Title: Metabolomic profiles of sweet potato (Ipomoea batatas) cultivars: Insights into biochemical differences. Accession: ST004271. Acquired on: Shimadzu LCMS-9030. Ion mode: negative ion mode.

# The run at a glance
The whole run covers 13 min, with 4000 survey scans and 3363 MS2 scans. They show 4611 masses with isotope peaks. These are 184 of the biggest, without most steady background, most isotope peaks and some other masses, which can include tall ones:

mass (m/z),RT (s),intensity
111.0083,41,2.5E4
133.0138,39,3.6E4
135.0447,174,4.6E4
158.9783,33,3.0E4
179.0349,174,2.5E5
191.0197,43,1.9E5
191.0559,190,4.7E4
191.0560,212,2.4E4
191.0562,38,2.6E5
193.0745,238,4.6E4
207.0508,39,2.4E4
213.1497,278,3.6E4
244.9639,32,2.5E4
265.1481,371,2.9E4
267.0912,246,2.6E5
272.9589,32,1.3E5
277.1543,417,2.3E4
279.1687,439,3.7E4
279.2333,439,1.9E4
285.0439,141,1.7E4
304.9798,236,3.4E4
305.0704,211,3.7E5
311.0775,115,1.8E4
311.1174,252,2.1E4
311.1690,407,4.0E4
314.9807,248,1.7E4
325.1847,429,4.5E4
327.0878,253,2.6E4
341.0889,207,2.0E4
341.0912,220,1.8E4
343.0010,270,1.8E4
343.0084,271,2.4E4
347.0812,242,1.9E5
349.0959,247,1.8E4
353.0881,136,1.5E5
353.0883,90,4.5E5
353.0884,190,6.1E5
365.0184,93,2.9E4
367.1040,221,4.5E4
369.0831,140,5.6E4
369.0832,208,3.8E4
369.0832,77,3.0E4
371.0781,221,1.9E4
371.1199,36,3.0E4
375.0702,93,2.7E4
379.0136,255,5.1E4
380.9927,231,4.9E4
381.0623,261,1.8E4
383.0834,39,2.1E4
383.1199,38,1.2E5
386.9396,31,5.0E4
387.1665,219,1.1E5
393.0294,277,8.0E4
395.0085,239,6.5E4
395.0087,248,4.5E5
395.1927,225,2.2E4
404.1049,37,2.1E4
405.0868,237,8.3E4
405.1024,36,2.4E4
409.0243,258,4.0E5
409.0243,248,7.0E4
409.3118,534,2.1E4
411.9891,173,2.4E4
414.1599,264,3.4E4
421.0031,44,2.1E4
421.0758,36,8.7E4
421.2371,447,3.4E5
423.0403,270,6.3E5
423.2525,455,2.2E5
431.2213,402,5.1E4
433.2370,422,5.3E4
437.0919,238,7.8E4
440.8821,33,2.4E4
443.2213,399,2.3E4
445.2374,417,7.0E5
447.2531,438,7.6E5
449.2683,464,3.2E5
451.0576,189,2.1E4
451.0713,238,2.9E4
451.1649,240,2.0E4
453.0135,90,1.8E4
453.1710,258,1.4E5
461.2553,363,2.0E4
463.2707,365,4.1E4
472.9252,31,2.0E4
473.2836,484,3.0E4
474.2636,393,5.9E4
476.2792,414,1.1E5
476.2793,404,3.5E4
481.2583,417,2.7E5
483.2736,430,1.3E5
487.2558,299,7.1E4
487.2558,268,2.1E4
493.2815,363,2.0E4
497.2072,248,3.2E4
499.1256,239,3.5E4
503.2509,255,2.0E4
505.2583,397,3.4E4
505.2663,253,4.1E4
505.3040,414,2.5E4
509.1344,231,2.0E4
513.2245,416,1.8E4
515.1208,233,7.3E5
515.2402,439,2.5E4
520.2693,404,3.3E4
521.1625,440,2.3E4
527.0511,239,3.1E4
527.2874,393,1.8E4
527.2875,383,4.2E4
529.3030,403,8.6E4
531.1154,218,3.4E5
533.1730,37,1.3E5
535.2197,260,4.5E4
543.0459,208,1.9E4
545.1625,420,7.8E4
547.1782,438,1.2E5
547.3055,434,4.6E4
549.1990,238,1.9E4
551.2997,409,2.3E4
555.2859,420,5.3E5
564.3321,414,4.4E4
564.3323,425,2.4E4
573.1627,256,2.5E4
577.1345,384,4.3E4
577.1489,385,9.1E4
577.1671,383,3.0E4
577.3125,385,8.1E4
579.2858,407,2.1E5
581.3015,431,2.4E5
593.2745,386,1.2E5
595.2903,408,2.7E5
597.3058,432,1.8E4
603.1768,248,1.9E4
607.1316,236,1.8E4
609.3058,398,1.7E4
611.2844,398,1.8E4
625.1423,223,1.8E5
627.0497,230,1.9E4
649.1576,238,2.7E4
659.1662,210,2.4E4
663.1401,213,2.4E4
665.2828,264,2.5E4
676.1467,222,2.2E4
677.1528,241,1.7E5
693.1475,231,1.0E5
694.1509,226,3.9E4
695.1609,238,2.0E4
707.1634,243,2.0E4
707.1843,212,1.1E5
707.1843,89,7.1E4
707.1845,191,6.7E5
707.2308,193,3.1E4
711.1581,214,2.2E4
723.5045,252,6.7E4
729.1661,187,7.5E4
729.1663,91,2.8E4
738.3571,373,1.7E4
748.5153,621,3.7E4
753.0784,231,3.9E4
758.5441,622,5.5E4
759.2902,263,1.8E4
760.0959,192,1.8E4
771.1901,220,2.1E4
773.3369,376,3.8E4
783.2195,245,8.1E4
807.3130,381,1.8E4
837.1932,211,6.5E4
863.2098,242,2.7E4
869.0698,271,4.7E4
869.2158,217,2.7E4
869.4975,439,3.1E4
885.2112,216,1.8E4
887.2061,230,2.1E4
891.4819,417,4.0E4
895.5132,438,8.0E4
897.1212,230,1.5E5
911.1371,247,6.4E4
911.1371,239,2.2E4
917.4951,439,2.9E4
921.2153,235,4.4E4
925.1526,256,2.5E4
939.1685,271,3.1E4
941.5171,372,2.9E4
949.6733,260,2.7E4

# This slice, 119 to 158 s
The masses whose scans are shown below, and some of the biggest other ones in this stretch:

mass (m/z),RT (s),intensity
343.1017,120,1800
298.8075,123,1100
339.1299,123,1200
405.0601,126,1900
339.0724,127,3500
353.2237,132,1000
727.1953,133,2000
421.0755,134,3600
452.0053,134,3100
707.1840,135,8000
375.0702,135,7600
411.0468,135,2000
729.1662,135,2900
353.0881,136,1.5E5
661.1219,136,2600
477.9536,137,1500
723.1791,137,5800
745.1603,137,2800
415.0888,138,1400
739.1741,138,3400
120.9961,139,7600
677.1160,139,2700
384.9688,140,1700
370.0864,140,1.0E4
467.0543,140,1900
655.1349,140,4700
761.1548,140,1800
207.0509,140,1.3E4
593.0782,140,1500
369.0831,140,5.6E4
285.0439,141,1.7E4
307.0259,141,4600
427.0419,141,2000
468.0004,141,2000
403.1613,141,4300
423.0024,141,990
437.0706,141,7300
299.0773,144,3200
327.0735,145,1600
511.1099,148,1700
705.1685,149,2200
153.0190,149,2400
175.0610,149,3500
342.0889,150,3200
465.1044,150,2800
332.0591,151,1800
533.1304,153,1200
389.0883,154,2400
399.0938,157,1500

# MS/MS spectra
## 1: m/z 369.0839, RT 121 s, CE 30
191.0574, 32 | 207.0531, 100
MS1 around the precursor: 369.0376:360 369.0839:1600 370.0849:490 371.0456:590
The ion is C16H17O10-. A better scan would help confirm this. Much of the strong signal is not assigned to this ion.

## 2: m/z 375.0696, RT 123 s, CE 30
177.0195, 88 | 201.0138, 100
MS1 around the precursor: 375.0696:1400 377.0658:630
The ion is C16H16NaO9-. This ion alone may not settle the call. Much of the strong signal is not assigned to this ion.

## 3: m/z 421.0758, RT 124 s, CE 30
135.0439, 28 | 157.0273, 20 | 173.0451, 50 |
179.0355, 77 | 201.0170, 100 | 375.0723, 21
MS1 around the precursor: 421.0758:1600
The ion is C17H18NaO11-. This ion alone may not settle the call. Estimated probability 0.96.
Peaks: 157.0273 C8H6NaO2- | 173.0451 C7H9O5- | 179.0355 C9H7O4- | 201.0170 C9H6NaO4-

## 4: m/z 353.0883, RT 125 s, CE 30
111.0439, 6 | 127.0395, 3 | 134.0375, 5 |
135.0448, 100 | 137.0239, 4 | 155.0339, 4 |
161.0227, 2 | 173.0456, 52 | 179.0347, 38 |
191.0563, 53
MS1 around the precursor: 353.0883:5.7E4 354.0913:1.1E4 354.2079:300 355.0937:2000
The ion is C16H17O9-. Estimated probability 1.00.
Peaks: 135.0448 C8H7O2- | 137.0239 C7H5O3- | 155.0339 C7H7O4- (loss of C9H10O5) | 173.0456 C7H9O5- (loss of C9H8O4) | 179.0347 C9H7O4- (loss of C7H10O5) | 191.0563 C7H11O6- (loss of C9H6O3)

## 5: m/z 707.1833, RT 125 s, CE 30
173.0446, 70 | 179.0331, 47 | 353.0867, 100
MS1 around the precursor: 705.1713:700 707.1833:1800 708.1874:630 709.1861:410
Comes out with scan 4, and together they fit one molecule, C16H18O9, as [M-H]- there and [2M-H]- here. That would make the ion C32H35O18-.
Peaks: 173.0446 C7H9O5- | 353.0867 C16H17O9-

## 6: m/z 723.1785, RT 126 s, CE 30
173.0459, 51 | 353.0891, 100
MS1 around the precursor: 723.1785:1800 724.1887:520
C32H35O19-; most likely C31H34O17 as [M+HCOO]-. No structure assigned. Estimated probability 0.79.
Peaks: 173.0459 C7H9O5- | 353.0891 C16H17O9-

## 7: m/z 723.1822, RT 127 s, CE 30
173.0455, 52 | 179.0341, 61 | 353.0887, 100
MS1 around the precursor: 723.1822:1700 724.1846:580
C32H35O19-; most likely C31H34O17 as [M+HCOO]-. No structure assigned. Estimated probability 0.79.
Peaks: 173.0455 C7H9O5- | 179.0341 C9H7O4- | 353.0887 C16H17O9-

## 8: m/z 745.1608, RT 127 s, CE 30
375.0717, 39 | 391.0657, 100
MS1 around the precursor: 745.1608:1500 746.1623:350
Elutes with scan 6, and together they fit one molecule, C31H34O17, as [M+HCOO]- there and [M-H+HCOONa]- here. So this ion is probably C32H34NaO19-.
Peaks: 375.0717 C18H15O9-

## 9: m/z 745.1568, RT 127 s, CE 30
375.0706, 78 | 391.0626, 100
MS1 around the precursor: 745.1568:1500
Elutes with scan 6, and together they fit one molecule, C31H34O17, as [M+HCOO]- there and [M-H+HCOONa]- here. The ion is then C32H34NaO19-.

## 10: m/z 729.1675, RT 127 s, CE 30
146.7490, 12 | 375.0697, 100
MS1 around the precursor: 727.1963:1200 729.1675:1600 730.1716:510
The ion is C32H34NaO18-. This ion alone may not settle the call. Estimated probability 0.90.

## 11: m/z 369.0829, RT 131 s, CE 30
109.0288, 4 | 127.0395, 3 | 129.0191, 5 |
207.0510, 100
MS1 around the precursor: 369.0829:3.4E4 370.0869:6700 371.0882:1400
C16H17O10-; most likely C16H18O10 as [M-H]-. No structure assigned. Estimated probability 1.00.
Peaks: 129.0191 C5H5O4- | 207.0510 C7H11O7- (loss of C9H6O3)
Candidates for C16H18O10 [M-H]-, with the chance of each: O=C(C=Cc1ccc(O)c(O)c1)OC1CC(O)(C(=O)O)C(O)C(O)C1O, p=0.13 | O=C(C=Cc1ccc(O)c(O)c1)OC1C(O)C(O)CC(O)(C(=O)O)C1O (in silico), p=0.06 | something else, p=0.81

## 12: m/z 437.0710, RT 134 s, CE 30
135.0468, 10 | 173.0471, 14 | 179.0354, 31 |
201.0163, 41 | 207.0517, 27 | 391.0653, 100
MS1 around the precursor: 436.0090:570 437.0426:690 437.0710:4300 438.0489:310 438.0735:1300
Elutes with scan 11, and the two masses fit one molecule, C16H18O10, as [M-H]- there and [M-H+HCOONa]- here. So this ion is probably C17H18NaO12-.
Peaks: 179.0354 C9H7O4- | 201.0163 C9H6NaO4- | 207.0517 C7H11O7- | 391.0653 C16H16NaO10- (loss of CH2O2)

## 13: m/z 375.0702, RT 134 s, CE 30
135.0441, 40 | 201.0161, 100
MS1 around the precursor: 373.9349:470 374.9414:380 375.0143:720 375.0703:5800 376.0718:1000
Appears at about the same time as scan 4, and together they fit one molecule, C16H18O9, as [M-H]- there and [M+Na-2H]- here. [M+Na-2H]- of C16H18O9, probably Chlorogenic Acid, O=C(C=Cc1ccc(O)c(O)c1)OC1CC(O)(C(=O)O)CC(O)C1O. Estimated probability 0.80. Likely class: Cinnamic acids and derivatives. This ion alone may not settle the call.
Peaks: 135.0441 C8H7O2- (piece *C=Cc1ccc(O)c(O)c1) | 201.0161 C9H6NaO4- (loss of C7H10O5)

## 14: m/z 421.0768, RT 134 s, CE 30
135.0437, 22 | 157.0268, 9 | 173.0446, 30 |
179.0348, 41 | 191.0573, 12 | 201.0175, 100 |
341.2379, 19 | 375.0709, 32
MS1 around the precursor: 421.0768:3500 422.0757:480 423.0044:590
Tentative composition C17H18NaO11-. This ion alone may not settle the call. Estimated probability 0.74.
Peaks: 157.0268 C8H6NaO2- | 173.0446 C7H9O5- | 179.0348 C9H7O4- | 201.0175 C9H6NaO4- | 375.0709 C16H16NaO9- (loss of CH2O2)

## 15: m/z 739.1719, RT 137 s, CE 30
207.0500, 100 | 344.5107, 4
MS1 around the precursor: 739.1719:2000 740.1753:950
Comes out with scan 11, and the two masses fit one molecule, C16H18O10, as [M-H]- there and [2M-H]- here. The ion is then C32H35O20-.
Peaks: 207.0500 C7H11O7-

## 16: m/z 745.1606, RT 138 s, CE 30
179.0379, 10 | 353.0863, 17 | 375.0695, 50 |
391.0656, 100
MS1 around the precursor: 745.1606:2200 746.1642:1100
Elutes with scan 6, and together they fit one molecule, C31H34O17, as [M+HCOO]- there and [M-H+HCOONa]- here. That would make the ion C32H34NaO19-.

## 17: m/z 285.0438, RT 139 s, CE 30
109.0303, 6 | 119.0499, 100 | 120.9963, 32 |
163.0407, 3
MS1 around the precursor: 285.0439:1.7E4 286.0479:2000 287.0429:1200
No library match. Formula candidates: C14H10N2O3P- 0.39.

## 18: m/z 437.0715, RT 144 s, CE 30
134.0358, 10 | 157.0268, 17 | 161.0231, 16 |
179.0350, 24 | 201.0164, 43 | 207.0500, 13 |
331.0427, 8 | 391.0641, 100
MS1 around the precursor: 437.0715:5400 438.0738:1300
This mass peaks at the same time as that of scan 11, and the two masses fit one molecule, C16H18O10, as [M-H]- there and [M-H+HCOONa]- here. The ion is then C17H18NaO12-.
Peaks: 157.0268 C8H6NaO2- | 179.0350 C9H7O4- | 201.0164 C9H6NaO4- | 207.0500 C7H11O7- | 331.0427 C14H12NaO8- (loss of C3H6O4) | 391.0641 C16H16NaO10- (loss of CH2O2)

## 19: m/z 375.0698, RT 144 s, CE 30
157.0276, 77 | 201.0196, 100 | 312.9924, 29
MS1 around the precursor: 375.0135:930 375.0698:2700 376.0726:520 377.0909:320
This mass peaks at the same time as that of scan 4, and the two masses fit one molecule, C16H18O9, as [M-H]- there and [M+Na-2H]- here. Likely Chlorogenic Acid, O=C(C=Cc1ccc(O)c(O)c1)OC1CC(O)(C(=O)O)CC(O)C1O or a close isomer (C16H18O9, [M+Na-2H]-). This ion alone may not settle the call. Estimated probability 0.78.
Peaks: 157.0276 C8H6NaO2-

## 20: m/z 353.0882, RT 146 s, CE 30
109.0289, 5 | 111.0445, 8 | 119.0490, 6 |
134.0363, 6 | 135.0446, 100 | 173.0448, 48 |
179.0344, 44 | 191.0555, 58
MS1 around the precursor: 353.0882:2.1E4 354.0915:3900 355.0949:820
This mass peaks at the same time as that of scan 13, and together they fit one molecule, C16H18O9, as [M+Na-2H]- there and [M-H]- here. That would make the ion C16H17O9-.
Peaks: 109.0289 C6H5O2- | 111.0445 C6H7O2- | 135.0446 C8H7O2- | 173.0448 C7H9O5- (loss of C9H8O4) | 179.0344 C9H7O4- (loss of C7H10O5) | 191.0555 C7H11O6- (loss of C9H6O3)

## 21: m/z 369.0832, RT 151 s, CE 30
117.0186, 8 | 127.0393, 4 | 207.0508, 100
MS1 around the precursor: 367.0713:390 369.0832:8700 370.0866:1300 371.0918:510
C16H17O10-; most likely C16H18O10 as [M-H]-. No structure assigned. Estimated probability 0.99.
Peaks: 117.0186 C4H5O4- | 207.0508 C7H11O7- (loss of C9H6O3)
Candidates for C16H18O10 [M-H]-, with the chance of each: O=C(C=Cc1ccc(O)c(O)c1)OC1CC(O)(C(=O)O)C(O)C(O)C1O, p=0.13 | O=C(C=Cc1ccc(O)c(O)c1)OC1C(O)C(O)CC(O)(C(=O)O)C1O (in silico), p=0.06 | something else, p=0.81

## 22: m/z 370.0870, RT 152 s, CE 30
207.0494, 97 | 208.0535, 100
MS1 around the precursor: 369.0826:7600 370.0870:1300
C16H17O10-; most likely C16H18O10 as [M-H]-. No structure assigned. The selected precursor is its M+1 isotope peak. Estimated probability 0.93.

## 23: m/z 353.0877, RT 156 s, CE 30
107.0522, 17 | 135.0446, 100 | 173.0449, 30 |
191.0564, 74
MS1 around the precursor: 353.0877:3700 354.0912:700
This mass peaks at the same time as that of scan 13, and together they fit one molecule, C16H18O9, as [M+Na-2H]- there and [M-H]- here. [M-H]- of C16H18O9: Chlorogenic Acid, O=C(C=Cc1ccc(O)c(O)c1)OC1CC(O)(C(=O)O)CC(O)C1O, or an isomer much like it. Estimated probability 0.94.
Peaks: 135.0446 C8H7O2- | 173.0449 C7H9O5- (loss of C9H8O4) | 191.0564 C7H11O6- (loss of C9H6O3)
Candidates for C16H18O9 [M-H]-, with the chance of each: Chlorogenic Acid, O=C(C=Cc1ccc(O)c(O)c1)OC1CC(O)(C(=O)O)CC(O)C1O, p=0.46 | Cryptochlorogenic acid, O=C(C=Cc1ccc(O)c(O)c1)OC1C(O)CC(O)(C(=O)O)CC1O, p=0.12 | something else, p=0.42

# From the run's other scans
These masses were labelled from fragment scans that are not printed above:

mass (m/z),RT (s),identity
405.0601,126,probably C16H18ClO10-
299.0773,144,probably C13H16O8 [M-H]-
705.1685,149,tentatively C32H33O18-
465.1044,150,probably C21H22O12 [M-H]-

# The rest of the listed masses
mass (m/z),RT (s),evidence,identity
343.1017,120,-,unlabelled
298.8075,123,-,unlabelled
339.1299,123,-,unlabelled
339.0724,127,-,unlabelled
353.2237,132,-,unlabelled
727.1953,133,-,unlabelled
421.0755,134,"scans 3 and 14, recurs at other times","probably C17H18NaO11- (perhaps background, or a peak's tail)"
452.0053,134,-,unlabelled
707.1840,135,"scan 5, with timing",probably [2M-H]- of the molecule that gives 353.0881 (Chlorogenic Acid or an isomer)
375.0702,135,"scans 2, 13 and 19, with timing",probably [M+Na-2H]- of the molecule that gives 353.0881 (Chlorogenic Acid or an isomer)
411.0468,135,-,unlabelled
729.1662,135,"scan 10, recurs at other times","probably C32H34NaO18- (perhaps background, or a peak's tail)"
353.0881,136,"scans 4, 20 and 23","Chlorogenic Acid or an isomer, C16H18O9 [M-H]-"
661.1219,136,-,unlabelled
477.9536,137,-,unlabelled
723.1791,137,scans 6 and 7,probably C31H34O17 [M+HCOO]-
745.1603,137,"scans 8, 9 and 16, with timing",probably [M-H+HCOONa]- of the molecule that gives 723.1791 (C31H34O17)
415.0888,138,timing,probably [M+HCOO]- of the molecule that gives 369.0831 (C16H18O10)
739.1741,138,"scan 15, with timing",probably [2M-H]- of the molecule that gives 369.0831 (C16H18O10)
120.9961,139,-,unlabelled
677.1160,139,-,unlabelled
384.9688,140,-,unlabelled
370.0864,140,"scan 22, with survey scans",probably an isotope peak of 369.0831
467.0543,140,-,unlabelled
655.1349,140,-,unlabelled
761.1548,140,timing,probably [2M+Na-2H]- of the molecule that gives 369.0831 (C16H18O10)
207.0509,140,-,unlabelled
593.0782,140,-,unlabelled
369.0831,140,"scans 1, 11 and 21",probably C16H18O10 [M-H]-
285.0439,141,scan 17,unlabelled
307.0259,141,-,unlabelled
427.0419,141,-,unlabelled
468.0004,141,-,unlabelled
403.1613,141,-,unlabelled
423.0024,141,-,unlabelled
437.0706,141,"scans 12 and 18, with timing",probably [M-H+HCOONa]- of the molecule that gives 369.0831 (C16H18O10)
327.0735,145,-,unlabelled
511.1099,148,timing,probably [M+HCOO]- of the molecule that gives 465.1044 (C21H22O12)
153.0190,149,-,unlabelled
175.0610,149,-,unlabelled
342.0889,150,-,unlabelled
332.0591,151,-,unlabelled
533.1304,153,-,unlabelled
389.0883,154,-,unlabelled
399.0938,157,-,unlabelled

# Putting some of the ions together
- At 136 s, 3 masses probably come from one molecule, Chlorogenic Acid or an isomer (C16H18O9): 353.0881 [M-H]-, 375.0702 [M+Na-2H]- and 707.1840 [2M-H]-.
- At 137 s, 2 masses probably come from one molecule, C31H34O17: 723.1791 [M+HCOO]- and 745.1603 [M-H+HCOONa]-.
- At 140 s, 5 masses probably come from one molecule, C16H18O10: 369.0831 [M-H]-, 415.0888 [M+HCOO]-, 437.0706 [M-H+HCOONa]-, 739.1741 [2M-H]- and 761.1548 [2M+Na-2H]-.
- At 150 s, 2 masses probably come from one molecule, C21H22O12: 465.1044 [M-H]- and 511.1099 [M+HCOO]-.